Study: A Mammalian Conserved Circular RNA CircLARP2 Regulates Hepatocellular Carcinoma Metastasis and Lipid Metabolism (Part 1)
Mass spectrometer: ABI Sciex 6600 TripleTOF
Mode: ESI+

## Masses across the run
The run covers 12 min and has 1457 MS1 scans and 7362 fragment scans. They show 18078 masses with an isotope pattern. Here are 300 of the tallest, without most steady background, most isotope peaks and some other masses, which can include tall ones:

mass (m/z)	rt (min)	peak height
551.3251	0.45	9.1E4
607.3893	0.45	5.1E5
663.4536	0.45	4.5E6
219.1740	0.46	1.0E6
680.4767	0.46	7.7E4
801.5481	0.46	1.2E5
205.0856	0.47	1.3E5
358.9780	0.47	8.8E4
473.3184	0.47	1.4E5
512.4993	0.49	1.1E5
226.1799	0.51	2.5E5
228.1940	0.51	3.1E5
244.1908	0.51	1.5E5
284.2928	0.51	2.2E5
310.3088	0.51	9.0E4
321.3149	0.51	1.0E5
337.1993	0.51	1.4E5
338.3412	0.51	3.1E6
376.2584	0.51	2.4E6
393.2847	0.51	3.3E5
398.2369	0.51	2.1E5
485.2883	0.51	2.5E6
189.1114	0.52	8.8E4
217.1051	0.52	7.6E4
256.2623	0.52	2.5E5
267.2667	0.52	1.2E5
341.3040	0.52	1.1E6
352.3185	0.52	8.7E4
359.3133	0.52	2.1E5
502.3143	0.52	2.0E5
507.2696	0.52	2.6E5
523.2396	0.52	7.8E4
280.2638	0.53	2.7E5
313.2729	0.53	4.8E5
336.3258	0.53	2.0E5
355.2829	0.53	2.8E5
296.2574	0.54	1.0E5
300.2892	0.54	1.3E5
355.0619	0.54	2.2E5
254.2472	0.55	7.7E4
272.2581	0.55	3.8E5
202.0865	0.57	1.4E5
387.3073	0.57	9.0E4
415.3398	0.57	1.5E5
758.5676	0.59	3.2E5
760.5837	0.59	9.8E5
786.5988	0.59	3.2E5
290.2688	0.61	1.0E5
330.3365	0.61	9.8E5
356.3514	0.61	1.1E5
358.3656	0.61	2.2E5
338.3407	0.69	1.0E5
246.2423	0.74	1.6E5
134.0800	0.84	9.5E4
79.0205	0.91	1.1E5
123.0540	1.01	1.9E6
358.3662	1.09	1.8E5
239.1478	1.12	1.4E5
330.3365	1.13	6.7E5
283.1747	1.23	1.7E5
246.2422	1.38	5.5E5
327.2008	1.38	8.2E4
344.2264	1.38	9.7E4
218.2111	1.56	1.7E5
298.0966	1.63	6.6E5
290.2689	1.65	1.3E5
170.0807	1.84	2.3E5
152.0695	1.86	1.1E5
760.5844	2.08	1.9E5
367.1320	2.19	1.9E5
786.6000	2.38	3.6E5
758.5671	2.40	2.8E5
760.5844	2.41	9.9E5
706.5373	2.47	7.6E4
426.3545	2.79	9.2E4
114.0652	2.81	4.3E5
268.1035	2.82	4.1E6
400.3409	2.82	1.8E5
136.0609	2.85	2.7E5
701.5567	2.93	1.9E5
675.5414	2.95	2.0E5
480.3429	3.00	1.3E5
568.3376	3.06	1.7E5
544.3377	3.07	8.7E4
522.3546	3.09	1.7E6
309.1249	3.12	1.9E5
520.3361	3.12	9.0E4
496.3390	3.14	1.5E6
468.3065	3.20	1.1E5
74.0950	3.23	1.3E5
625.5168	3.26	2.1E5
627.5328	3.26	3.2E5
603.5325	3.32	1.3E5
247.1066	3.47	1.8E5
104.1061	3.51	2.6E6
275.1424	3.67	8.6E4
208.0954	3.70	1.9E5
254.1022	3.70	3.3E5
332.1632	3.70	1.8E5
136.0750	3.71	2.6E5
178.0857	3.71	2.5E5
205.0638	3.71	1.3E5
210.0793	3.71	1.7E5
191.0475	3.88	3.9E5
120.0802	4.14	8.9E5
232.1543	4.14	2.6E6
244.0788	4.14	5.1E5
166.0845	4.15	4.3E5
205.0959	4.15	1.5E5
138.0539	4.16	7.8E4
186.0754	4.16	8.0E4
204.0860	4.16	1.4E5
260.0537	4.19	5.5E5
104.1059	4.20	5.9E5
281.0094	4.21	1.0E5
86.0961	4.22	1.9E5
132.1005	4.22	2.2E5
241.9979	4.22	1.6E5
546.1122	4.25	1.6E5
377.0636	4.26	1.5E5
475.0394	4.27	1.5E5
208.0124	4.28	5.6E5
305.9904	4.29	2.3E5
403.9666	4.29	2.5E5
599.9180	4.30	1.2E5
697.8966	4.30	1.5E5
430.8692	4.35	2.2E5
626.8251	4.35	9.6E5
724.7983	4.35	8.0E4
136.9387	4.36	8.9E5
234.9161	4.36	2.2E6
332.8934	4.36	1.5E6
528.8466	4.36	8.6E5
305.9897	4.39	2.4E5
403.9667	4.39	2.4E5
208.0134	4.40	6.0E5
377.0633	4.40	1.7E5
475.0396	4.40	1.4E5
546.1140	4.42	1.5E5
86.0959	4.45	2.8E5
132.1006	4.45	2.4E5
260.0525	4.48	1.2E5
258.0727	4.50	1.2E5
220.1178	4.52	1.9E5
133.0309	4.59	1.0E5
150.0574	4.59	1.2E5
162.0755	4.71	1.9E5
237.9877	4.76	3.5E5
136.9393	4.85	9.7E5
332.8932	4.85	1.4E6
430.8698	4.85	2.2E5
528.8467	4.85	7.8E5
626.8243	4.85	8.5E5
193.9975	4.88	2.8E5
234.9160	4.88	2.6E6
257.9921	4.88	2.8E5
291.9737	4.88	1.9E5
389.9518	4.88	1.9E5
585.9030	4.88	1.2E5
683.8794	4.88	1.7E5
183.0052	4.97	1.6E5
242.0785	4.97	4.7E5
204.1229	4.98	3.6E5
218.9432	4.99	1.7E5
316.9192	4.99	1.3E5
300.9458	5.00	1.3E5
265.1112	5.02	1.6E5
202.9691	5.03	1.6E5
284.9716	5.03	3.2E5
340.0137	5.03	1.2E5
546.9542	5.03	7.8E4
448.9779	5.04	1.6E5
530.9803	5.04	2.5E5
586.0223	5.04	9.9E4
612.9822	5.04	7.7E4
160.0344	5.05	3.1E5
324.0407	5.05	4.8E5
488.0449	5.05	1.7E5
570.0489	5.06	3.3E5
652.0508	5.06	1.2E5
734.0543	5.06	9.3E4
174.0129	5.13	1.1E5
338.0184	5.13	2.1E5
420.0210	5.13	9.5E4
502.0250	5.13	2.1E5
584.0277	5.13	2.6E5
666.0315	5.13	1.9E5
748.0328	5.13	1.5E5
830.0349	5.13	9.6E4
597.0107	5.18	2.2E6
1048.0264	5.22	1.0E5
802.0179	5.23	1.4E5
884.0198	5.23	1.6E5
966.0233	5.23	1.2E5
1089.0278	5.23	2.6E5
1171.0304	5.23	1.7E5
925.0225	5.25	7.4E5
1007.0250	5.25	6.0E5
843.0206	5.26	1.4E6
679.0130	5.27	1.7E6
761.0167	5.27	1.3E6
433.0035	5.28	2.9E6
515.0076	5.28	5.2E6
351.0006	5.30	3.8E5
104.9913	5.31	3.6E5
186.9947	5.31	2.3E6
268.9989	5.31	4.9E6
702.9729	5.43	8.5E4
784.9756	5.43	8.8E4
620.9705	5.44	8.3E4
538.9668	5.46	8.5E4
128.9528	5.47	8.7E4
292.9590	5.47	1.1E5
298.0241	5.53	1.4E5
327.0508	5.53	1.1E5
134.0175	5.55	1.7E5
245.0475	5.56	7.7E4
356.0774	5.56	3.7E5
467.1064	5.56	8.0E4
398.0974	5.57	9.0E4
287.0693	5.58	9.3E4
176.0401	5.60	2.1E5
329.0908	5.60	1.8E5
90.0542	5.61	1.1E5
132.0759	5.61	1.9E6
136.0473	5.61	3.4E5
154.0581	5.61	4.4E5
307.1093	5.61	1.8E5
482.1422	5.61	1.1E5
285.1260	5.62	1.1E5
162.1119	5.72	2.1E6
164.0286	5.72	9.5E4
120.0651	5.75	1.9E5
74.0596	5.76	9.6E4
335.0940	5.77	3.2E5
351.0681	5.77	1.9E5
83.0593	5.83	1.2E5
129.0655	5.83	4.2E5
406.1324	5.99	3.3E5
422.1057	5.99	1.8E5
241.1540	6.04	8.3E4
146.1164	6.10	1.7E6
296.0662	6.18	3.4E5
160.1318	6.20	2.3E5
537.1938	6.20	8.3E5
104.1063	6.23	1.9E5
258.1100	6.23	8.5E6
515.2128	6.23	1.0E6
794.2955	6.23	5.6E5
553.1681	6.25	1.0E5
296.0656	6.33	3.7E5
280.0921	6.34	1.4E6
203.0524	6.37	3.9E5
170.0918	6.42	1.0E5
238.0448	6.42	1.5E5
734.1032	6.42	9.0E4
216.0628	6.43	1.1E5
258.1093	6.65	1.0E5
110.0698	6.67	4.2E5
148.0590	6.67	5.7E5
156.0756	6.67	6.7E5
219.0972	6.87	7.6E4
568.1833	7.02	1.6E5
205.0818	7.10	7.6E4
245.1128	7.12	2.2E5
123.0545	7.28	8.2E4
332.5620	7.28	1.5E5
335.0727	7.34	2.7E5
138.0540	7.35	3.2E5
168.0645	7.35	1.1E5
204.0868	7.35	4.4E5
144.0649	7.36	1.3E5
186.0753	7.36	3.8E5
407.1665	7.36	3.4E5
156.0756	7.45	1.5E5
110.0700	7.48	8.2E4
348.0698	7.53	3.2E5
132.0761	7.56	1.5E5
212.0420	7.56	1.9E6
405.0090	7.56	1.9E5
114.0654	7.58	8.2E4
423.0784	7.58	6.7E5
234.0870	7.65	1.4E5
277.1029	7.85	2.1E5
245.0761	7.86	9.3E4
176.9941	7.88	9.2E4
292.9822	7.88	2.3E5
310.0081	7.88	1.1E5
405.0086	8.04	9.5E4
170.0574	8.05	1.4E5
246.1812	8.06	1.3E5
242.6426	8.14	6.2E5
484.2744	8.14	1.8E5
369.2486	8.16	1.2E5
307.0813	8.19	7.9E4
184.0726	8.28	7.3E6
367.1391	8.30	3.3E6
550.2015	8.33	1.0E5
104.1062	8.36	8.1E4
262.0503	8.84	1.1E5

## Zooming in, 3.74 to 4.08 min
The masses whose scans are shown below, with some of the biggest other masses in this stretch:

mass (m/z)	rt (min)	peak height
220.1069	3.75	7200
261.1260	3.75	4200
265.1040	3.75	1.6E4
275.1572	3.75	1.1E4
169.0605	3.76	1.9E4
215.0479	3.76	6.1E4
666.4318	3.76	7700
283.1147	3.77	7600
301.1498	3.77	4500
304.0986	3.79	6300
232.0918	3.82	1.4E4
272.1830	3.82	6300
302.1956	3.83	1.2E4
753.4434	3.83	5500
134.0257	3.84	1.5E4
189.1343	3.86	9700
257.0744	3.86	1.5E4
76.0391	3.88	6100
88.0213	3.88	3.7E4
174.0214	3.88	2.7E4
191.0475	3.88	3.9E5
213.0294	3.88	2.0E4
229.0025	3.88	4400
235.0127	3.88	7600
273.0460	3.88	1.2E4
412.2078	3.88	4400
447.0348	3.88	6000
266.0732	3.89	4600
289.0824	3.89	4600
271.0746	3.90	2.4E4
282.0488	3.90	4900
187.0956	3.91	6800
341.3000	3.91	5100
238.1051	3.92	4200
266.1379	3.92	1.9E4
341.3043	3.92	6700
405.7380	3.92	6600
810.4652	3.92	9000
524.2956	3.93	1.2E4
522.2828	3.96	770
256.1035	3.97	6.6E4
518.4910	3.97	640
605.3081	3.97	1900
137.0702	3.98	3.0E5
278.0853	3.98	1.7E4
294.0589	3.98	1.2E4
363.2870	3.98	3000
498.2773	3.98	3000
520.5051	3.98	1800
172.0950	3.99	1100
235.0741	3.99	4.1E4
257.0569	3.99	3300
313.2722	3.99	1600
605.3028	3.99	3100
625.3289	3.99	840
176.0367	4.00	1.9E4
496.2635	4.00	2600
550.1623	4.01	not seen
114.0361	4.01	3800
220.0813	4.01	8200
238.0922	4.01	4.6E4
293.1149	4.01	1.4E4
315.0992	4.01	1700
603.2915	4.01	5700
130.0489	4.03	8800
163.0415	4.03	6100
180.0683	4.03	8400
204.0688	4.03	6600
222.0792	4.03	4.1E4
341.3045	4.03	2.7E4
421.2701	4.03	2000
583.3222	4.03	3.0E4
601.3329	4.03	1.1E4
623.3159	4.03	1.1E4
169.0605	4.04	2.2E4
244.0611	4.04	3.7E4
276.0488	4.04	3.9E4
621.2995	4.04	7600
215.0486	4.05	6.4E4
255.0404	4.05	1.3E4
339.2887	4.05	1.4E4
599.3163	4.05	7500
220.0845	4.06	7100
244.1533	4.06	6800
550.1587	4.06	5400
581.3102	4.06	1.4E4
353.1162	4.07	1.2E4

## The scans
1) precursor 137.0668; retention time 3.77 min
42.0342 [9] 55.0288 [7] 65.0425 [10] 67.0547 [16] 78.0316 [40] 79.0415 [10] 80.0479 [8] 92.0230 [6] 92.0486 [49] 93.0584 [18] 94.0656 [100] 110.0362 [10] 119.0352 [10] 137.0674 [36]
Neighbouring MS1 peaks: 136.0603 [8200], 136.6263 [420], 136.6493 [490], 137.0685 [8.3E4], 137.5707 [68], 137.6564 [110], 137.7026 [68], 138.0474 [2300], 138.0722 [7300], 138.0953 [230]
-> Small ions: 55.0288 C2H3N2+.

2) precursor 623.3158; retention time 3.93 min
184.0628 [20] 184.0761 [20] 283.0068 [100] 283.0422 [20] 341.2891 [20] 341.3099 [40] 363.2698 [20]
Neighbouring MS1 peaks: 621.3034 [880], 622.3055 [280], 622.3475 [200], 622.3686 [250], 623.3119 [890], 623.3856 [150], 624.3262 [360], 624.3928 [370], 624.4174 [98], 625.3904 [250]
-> A weak lead: LPI 18:0, C27H53O12P, [M+Na]+. This scan alone may not settle the call.

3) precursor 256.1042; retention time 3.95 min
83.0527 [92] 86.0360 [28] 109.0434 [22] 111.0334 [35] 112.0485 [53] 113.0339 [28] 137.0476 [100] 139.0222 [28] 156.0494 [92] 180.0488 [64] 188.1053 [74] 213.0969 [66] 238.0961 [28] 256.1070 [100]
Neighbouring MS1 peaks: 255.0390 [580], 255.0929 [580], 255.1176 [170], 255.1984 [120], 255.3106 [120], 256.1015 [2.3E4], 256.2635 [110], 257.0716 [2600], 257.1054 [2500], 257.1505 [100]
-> Mass differences fit HNCO to 213.0969.

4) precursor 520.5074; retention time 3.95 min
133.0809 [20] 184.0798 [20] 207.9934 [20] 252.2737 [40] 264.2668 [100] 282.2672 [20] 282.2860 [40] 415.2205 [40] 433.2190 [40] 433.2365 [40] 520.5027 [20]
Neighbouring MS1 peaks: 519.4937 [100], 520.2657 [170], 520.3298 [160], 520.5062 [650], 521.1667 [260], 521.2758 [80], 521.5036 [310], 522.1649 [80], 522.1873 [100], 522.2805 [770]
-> A weak lead: Cer 34:1;O2, C34H67NO3, [M+H-H2O]+. Much of the strong signal is not assigned to this ion. The spectrum may be mixed.

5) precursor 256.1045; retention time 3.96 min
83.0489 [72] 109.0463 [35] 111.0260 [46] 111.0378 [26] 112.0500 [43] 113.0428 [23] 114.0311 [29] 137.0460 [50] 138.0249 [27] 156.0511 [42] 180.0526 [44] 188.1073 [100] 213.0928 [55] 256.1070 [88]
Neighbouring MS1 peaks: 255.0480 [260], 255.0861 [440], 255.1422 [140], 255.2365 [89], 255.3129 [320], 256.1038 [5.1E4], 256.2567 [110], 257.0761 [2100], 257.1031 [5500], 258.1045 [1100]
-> Not annotated.

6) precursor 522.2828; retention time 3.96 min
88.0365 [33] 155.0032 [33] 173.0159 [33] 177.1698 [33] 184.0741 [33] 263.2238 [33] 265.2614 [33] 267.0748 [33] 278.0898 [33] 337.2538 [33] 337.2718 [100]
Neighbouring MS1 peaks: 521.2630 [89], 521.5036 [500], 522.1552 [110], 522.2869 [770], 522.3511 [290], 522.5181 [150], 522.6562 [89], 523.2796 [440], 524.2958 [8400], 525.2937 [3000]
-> A weak lead: LPS 18:2, C24H44NO9P, [M+H]+. This spectrum alone may not be enough to confirm it. The spectrum may be mixed.

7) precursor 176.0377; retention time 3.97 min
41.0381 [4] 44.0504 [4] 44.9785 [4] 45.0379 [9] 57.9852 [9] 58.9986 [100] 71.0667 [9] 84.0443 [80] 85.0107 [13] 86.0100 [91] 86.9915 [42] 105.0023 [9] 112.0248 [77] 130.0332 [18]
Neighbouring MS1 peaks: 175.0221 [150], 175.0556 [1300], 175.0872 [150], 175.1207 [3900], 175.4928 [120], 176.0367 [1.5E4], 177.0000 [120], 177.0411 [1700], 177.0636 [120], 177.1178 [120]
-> Ion formula C6H10NO3S+; adduct and structure open. Class: Carboxylic acids and derivatives. This scan alone may not settle the call.
Candidates for C6H9NO3S [M+H]+, with the chance of each:
- 2-acetyl-1,3-thiazolidine-4-carboxylic acid, CC(=O)C1NC(C(=O)O)CS1, p=23%
- O=CCC1NC(C(=O)O)CS1 (in silico), p=4%
- other, p=73%

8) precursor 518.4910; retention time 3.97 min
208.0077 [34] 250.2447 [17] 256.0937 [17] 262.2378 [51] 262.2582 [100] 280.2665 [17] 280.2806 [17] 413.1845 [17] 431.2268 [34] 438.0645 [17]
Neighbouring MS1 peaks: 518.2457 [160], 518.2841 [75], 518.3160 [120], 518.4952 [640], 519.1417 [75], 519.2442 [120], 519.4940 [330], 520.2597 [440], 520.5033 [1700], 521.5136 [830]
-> Best ion formula, uncertain: C34H64NO2+. Much of the strong signal is not assigned to this ion.

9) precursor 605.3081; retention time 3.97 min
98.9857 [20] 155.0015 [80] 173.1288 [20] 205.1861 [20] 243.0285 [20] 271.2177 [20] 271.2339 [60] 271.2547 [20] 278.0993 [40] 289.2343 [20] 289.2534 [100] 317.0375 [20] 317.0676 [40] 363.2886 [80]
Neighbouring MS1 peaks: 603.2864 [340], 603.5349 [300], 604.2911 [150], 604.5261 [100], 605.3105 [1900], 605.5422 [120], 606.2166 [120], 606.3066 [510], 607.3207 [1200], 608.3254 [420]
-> Best ion formula, uncertain: C27H51NaO11P+. This ion alone may not settle the call.

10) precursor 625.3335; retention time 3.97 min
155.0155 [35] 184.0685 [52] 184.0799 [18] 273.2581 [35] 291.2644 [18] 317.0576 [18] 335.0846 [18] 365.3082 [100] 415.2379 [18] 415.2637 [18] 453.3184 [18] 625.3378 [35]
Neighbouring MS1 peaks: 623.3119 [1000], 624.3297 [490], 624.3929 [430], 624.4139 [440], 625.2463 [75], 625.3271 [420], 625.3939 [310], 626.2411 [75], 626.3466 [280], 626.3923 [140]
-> A weak lead: LPI 20:2, C29H53O12P, [M+H]+.

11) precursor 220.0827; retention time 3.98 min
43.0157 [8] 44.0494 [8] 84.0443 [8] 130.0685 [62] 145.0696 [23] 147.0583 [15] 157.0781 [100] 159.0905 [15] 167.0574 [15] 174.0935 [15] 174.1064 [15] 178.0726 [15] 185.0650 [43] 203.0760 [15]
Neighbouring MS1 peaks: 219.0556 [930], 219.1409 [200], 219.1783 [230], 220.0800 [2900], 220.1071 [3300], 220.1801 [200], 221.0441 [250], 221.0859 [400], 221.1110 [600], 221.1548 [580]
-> Best ion formula, uncertain: C9H10N5O2+. This ion alone may not settle the call. Much of the strong signal is not assigned to this ion. The spectrum may be mixed.

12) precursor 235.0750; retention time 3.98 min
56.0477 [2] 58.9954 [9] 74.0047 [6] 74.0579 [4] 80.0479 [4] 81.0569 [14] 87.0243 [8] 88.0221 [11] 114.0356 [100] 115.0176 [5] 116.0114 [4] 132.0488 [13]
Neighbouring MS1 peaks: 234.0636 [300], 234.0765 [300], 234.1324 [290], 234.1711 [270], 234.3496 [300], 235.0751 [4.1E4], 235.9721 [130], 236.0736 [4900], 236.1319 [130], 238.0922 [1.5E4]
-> Assigned ions: 132.0488 C5H10NOS+, 114.0356 C5H8NS+, 88.0221 C3H6NS+, 74.0047 C2H4NS+, 58.9954 C2H3S+. Likely formula C8H14N2O4S ([M+H]+, ion C8H15N2O4S+). Class: Carboxylic acids and derivatives.

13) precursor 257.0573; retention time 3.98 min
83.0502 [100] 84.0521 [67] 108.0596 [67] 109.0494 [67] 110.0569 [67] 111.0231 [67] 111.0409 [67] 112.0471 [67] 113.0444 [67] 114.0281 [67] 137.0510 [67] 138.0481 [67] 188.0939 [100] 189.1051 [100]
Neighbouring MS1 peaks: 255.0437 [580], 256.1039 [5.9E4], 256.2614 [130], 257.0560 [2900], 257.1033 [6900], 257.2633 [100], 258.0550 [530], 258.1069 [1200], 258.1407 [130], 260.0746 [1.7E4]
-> Comes out with scan 12, and the two masses fit one molecule, C8H14N2O4S, as [M+H]+ there and [M+Na]+ here. So this ion is probably C8H14N2NaO4S+.

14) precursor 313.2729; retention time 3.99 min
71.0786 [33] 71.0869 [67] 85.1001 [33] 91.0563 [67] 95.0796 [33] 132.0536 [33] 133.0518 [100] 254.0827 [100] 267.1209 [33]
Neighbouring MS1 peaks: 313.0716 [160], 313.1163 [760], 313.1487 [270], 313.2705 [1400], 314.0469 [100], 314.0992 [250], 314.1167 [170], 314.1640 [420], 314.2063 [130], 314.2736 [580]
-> Best ion formula, uncertain: C19H37O3+. This scan alone may not settle the call. Much of the strong signal is not assigned to this ion. The spectrum may be mixed.

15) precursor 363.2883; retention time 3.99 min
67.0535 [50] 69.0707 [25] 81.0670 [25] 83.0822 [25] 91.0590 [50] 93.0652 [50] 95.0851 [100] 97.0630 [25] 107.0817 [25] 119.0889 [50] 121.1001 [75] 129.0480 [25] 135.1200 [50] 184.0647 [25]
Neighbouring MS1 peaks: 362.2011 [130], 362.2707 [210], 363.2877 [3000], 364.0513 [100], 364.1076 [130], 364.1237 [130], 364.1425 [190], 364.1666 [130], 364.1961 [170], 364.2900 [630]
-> Ion formula C21H40NaO3+; adduct and structure open. This ion alone may not settle the call.

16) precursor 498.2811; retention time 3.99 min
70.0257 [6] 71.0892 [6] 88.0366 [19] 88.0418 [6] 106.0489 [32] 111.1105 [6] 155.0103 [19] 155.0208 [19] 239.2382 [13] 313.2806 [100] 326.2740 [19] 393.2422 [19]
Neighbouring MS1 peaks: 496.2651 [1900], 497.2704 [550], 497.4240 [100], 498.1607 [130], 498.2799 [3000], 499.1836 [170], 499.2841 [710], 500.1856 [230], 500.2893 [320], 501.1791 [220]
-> Assigned product ions: 393.2422 C19H38O6P+, 239.2382 C16H31O+, 155.0103 C3H8O5P+, 106.0489 C3H8NO3+. Ion formula C22H45NO9P+; adduct and structure open. Class: Glycerophospholipids.

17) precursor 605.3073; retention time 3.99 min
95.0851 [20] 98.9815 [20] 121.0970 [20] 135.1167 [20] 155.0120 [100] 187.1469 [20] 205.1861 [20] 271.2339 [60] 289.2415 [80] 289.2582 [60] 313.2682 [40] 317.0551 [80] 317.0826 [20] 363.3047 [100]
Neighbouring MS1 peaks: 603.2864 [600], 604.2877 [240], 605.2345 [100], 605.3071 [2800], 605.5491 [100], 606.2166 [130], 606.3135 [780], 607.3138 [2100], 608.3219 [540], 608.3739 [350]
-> Best ion formula, uncertain: C27H51NaO11P+. This ion alone may not settle the call.

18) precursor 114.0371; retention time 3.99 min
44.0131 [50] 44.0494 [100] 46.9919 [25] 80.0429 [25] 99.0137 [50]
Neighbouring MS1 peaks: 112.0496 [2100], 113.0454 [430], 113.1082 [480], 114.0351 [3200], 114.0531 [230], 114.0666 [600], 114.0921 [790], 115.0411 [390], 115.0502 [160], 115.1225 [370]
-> Comes out with scan 12, which has this ion among its fragments, so it may be a piece formed before the scan. Going by this scan only: Best ion formula, uncertain: C5H8NS+.
Candidates for C5H7NS [M+H]+, with the chance of each:
- 2-Ethylthiazole, CCc1nccs1, p=24%
- 2,5-Dimethylthiazole, Cc1cnc(C)s1, p=5%
- 4,5-dimethylthiazole, Cc1ncsc1C, p=4%
- 2,4-dimethylthiazole, Cc1csc(C)n1, p=4%
- other, p=63%

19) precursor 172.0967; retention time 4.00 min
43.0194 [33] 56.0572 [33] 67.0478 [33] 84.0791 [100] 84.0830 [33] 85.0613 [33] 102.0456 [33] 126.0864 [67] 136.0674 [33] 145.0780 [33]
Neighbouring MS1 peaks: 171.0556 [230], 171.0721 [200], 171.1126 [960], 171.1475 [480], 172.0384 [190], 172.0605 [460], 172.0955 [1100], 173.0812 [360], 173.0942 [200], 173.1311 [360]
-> Ion formula C8H14NO3+; adduct and structure open. This scan alone may not settle the call. Much of the strong signal is not assigned to this ion.

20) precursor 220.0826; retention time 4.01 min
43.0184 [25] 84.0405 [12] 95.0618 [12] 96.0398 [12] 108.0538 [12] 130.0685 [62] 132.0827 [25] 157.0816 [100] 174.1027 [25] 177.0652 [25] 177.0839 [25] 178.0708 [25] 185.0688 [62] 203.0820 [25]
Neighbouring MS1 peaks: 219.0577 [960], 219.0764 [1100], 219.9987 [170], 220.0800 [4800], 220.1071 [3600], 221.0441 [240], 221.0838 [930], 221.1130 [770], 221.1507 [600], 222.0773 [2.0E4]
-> Best ion formula, uncertain: C9H10N5O2+. This ion alone may not settle the call. Much of the strong signal is not assigned to this ion.

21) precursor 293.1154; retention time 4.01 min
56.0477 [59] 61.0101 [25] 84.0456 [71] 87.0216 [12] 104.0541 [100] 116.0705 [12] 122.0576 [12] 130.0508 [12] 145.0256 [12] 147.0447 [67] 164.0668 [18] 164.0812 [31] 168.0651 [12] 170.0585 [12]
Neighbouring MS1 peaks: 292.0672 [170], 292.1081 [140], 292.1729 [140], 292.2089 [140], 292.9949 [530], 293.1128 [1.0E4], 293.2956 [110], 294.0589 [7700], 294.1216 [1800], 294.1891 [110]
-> Assigned ions: 104.0541 C4H10NS+, 84.0456 C4H6NO+. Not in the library, but it fragments like gamma-Glutamylmethionine (CSCCC(N=C(O)CCC(N)C(=O)O)C(=O)O) offset by +14.0157 = +CH2. That gives C11H20N2O5S ([M+H]+). Reads as one more CH2 (methylated form or homolog). The formula is firmer than the structure.

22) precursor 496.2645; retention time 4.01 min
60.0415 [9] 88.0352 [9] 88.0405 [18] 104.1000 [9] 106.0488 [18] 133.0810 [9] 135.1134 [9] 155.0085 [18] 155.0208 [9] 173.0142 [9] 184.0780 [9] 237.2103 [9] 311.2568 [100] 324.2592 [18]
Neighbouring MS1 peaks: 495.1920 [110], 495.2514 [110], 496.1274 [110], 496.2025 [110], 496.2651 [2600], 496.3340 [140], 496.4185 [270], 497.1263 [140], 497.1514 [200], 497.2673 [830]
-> Assigned product ions: 311.2568 C19H35O3+, 106.0488 C3H8NO3+, 88.0405 C3H6NO2+. Likely the lipid LPS 16:1 (C22H42NO9P, [M+H]+).

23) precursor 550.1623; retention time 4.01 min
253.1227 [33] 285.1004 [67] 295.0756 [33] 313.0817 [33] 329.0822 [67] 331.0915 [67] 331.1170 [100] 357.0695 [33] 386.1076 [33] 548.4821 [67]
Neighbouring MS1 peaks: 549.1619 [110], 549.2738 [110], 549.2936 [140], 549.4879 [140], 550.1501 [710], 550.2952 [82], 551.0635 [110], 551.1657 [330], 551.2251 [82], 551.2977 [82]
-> Best ion formula, uncertain: C26H29N3NaO7S+. This ion alone may not settle the call.

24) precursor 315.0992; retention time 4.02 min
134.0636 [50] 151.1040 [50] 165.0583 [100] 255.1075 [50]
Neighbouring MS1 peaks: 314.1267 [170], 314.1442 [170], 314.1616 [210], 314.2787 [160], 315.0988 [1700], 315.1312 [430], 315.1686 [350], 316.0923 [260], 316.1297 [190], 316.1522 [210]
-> Elutes with scan 21, and the two masses fit one molecule, C11H20N2O5S, as [M+H]+ there and [M+Na]+ here. The ion is then C11H20N2NaO5S+.

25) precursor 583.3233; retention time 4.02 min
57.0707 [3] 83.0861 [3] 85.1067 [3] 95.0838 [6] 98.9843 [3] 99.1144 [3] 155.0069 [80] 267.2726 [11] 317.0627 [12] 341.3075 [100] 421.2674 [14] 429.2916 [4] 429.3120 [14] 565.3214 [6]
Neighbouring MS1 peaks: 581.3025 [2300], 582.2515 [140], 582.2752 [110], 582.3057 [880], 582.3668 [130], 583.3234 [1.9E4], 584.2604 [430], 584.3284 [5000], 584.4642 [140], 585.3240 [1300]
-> Likely the lipid LPI 18:0 (C27H53O12P, [M+H-H2O]+).

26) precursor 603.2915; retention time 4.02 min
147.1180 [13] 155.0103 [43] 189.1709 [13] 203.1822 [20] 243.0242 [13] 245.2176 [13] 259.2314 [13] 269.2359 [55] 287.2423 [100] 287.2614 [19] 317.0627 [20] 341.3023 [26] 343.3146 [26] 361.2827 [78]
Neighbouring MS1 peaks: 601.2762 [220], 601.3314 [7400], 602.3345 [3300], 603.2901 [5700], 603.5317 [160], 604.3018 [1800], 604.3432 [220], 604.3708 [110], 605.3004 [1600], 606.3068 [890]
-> Ion formula C27H49NaO11P+; adduct and structure open. This ion alone may not settle the call.

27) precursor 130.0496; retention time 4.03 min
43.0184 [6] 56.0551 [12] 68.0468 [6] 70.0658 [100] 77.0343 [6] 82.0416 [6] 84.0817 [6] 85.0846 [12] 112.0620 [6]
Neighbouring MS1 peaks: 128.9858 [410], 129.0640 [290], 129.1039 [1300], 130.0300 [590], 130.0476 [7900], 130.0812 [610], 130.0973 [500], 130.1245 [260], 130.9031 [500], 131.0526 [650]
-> Best ion formula, uncertain: C5H8NO3+.
Candidates for C5H7NO3 [M+H]+, with the chance of each:
- dimethadione, CC1(C)OC(=O)N=C1O, p=11%
- other, p=89%

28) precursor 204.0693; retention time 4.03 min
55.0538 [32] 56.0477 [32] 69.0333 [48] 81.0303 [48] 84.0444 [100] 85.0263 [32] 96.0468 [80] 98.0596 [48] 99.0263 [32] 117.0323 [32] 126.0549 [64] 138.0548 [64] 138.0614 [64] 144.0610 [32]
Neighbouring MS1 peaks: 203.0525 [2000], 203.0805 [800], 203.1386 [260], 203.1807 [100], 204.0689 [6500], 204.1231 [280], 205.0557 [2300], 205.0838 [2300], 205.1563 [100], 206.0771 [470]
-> Best ion formula, uncertain: C8H14NO3S+. This ion alone may not settle the call.

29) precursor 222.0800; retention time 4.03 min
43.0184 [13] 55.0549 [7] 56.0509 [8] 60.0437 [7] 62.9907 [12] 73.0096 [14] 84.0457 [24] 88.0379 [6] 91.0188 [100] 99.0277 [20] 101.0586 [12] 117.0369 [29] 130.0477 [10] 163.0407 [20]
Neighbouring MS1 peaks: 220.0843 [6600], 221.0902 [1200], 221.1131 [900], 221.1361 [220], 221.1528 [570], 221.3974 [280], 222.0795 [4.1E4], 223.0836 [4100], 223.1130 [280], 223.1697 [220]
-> [M+H]+ of C8H15NO4S, probably N-Acetyl-S- (3-hydroxypropyl)-cysteine, CC(=O)NC(CSCCCO)C(=O)O. Class: Carboxylic acids and derivatives.
Candidates for C8H15NO4S [M+H]+, with the chance of each:
- N-Acetyl-S- (3-hydroxypropyl)-cysteine, CC(=O)NC(CSCCCO)C(=O)O, p=73%
- N-Acetyl-S-(2-hydroxypropyl)-cysteine, CC(=O)NC(CSCC(C)O)C(=O)O, p=4%
- other, p=23%

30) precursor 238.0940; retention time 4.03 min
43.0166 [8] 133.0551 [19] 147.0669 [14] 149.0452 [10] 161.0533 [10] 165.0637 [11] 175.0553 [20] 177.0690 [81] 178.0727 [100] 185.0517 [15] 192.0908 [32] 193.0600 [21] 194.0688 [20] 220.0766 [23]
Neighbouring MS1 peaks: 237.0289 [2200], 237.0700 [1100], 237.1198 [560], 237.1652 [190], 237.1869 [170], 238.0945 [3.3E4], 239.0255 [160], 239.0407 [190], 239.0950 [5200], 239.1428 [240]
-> Ion formula C9H12N5O3+; adduct and structure open. This scan alone may not settle the call.

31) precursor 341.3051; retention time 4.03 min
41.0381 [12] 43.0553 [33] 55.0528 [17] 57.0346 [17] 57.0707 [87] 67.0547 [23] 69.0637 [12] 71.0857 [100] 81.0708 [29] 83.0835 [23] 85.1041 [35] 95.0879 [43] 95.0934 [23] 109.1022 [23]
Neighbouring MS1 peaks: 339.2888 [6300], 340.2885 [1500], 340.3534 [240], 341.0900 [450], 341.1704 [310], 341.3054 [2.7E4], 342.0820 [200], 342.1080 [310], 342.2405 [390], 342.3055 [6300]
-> Small ions: 81.0708 C6H9+, 71.0857 C5H11+, 67.0547 C5H7+, 57.0707 C4H9+, 43.0553 C3H7+.

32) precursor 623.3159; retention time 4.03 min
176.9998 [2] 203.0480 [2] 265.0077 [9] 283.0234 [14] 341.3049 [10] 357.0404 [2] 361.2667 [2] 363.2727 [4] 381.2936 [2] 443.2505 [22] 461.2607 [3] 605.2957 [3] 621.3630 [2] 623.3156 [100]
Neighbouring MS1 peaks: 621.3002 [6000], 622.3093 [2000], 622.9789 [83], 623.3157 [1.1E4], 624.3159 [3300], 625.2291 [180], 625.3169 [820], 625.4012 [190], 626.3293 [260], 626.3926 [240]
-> Ion formula C27H53NaO12P+; adduct and structure open.

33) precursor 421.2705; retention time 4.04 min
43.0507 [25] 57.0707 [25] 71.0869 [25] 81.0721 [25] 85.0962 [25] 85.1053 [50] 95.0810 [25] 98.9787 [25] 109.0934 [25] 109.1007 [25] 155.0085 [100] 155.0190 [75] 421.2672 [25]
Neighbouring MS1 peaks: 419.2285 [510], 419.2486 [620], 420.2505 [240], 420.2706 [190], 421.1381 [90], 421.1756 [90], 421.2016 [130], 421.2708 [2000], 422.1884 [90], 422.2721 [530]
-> Elutes with scan 25, whose fragments include this mass, so it may be a piece formed before the scan. From this scan alone: Small ions: 71.0869 C5H11+, 57.0707 C4H9+.

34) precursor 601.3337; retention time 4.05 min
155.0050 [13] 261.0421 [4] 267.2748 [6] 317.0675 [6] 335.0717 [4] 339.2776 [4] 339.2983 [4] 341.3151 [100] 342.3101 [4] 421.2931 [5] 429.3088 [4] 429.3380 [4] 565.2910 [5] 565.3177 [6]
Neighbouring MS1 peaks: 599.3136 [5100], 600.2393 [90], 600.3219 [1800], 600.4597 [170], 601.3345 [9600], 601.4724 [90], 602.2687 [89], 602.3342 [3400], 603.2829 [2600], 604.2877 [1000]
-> Comes out with scan 2, and the two masses fit one molecule, C27H53O12P, as [M+Na]+ there and [M+H]+ here. So this ion is probably C27H54O12P+.

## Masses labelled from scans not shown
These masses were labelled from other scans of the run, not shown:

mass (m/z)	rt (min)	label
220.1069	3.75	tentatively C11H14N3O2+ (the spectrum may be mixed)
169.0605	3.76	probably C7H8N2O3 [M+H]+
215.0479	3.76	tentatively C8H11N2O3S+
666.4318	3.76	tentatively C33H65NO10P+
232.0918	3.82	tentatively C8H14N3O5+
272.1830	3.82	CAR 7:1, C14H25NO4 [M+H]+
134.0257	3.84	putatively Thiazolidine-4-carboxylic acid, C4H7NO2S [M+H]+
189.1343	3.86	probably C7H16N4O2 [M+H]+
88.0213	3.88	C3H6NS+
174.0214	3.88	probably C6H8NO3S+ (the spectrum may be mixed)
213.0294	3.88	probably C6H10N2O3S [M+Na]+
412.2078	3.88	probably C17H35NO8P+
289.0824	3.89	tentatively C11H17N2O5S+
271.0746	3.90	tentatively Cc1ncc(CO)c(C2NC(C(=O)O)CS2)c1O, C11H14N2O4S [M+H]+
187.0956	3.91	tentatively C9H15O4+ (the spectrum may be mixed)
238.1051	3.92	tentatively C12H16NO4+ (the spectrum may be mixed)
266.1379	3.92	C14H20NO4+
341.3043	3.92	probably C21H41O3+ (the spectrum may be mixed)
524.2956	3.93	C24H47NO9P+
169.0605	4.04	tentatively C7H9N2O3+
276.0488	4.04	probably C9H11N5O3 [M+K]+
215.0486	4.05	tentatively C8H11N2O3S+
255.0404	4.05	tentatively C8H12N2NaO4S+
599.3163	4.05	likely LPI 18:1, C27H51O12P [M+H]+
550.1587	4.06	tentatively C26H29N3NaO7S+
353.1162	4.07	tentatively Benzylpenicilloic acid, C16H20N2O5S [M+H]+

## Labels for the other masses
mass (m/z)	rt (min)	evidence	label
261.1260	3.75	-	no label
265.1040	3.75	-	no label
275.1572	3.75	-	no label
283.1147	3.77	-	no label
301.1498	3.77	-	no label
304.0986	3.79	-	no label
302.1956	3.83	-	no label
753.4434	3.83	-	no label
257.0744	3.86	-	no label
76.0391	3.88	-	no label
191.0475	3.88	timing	probably [M+H]+ of the molecule that gives 213.0294 (C6H10N2O3S)
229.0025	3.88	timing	probably [M+K]+ of the molecule that gives 213.0294 (C6H10N2O3S)
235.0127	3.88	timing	probably [M+2Na-H]+ of the molecule that gives 213.0294 (C6H10N2O3S)
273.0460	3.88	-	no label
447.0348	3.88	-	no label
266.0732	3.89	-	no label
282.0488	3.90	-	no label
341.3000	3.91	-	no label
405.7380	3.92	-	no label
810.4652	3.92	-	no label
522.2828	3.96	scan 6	tentatively LPS 18:2, C24H44NO9P [M+H]+ (the spectrum may be mixed)
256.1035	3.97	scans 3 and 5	no label
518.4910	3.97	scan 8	tentatively C34H64NO2+ (the spectrum may be mixed)
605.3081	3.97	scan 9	tentatively C27H51NaO11P+
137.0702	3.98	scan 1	no label
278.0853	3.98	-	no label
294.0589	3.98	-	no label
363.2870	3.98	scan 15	probably C21H40NaO3+
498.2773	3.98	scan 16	C22H45NO9P+
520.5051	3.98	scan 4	tentatively Cer 34:1;O2, C34H67NO3 [M+H-H2O]+ (the spectrum may be mixed)
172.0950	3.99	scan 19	probably C8H14NO3+ (the spectrum may be mixed)
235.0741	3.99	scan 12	probably C8H14N2O4S [M+H]+
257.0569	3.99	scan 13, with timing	probably [M+Na]+ of the molecule that gives 235.0741 (C8H14N2O4S)
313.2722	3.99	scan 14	tentatively C19H37O3+ (the spectrum may be mixed)
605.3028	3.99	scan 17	tentatively C27H51NaO11P+
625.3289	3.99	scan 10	tentatively LPI 20:2, C29H53O12P [M+H]+
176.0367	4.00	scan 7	probably C6H10NO3S+
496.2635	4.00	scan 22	likely LPS 16:1, C22H42NO9P [M+H]+
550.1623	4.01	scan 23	tentatively C26H29N3NaO7S+ (not in the survey scan, so doubtful)
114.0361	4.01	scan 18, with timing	C5H8NS+, probably an in-source fragment of the molecule that gives 235.0741 (C8H14N2O4S)
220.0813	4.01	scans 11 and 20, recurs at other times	tentatively C9H10N5O2+ (the spectrum may be mixed) (perhaps background, or a peak's tail)
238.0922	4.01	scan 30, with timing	probably [M+H]+ of the molecule that gives 276.0488 (C9H11N5O3)
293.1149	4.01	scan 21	probably C11H20N2O5S [M+H]+
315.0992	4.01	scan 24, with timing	probably [M+Na]+ of the molecule that gives 293.1149 (C11H20N2O5S)
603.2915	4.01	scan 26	probably C27H49NaO11P+
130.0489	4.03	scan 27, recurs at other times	tentatively C5H8NO3+ (perhaps background, or a peak's tail)
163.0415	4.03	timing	probably an in-source fragment of the molecule that gives 222.0792 (likely N-Acetyl-S- (3-hydroxypropyl)-cysteine)
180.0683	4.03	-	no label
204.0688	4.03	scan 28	tentatively C8H14NO3S+
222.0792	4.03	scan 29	likely N-Acetyl-S- (3-hydroxypropyl)-cysteine, C8H15NO4S [M+H]+
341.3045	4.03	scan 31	no label
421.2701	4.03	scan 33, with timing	probably an in-source fragment of the molecule that gives 583.3222 (likely LPI 18:0)
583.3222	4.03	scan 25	likely LPI 18:0, C27H53O12P [M+H-H2O]+
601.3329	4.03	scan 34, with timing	probably [M+H]+ of the molecule that gives 623.3159 (tentatively LPI 18:0)
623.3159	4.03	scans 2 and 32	tentatively LPI 18:0, C27H53O12P [M+Na]+
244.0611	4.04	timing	probably [M+Na]+ of the molecule that gives 222.0792 (likely N-Acetyl-S- (3-hydroxypropyl)-cysteine)
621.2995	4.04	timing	probably [M+Na]+ of the molecule that gives 599.3163 (likely LPI 18:1)
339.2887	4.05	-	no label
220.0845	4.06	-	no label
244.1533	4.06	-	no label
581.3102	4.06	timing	probably [M+H-H2O]+ of the molecule that gives 599.3163 (likely LPI 18:1)

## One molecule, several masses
- At 3.88 min, 4 masses probably come from one molecule, C6H10N2O3S: 213.0294 [M+Na]+, 191.0475 [M+H]+, 229.0025 [M+K]+ and 235.0127 [M+2Na-H]+.
- At 3.99 min, 3 masses probably come from one molecule, C8H14N2O4S: 235.0741 [M+H]+, 257.0569 [M+Na]+ and 114.0361 fragment.
- At 4.01 min, 2 masses probably come from one molecule, C11H20N2O5S: 293.1149 [M+H]+ and 315.0992 [M+Na]+.
- At 4.03 min, 3 masses probably come from one molecule, likely N-Acetyl-S- (3-hydroxypropyl)-cysteine (C8H15NO4S): 222.0792 [M+H]+, 244.0611 [M+Na]+ and 163.0415 fragment.
- At 4.03 min, 2 masses probably come from one molecule, likely LPI 18:0 (C27H53O12P): 583.3222 [M+H-H2O]+ and 421.2701 fragment.
- At 4.03 min, 2 masses probably come from one molecule, tentatively LPI 18:0 (C27H53O12P): 623.3159 [M+Na]+ and 601.3329 [M+H]+.
- At 4.04 min, 2 masses probably come from one molecule, C9H11N5O3: 276.0488 [M+K]+ and 238.0922 [M+H]+.
- At 4.05 min, 3 masses probably come from one molecule, likely LPI 18:1 (C27H51O12P): 599.3163 [M+H]+, 621.2995 [M+Na]+ and 581.3102 [M+H-H2O]+.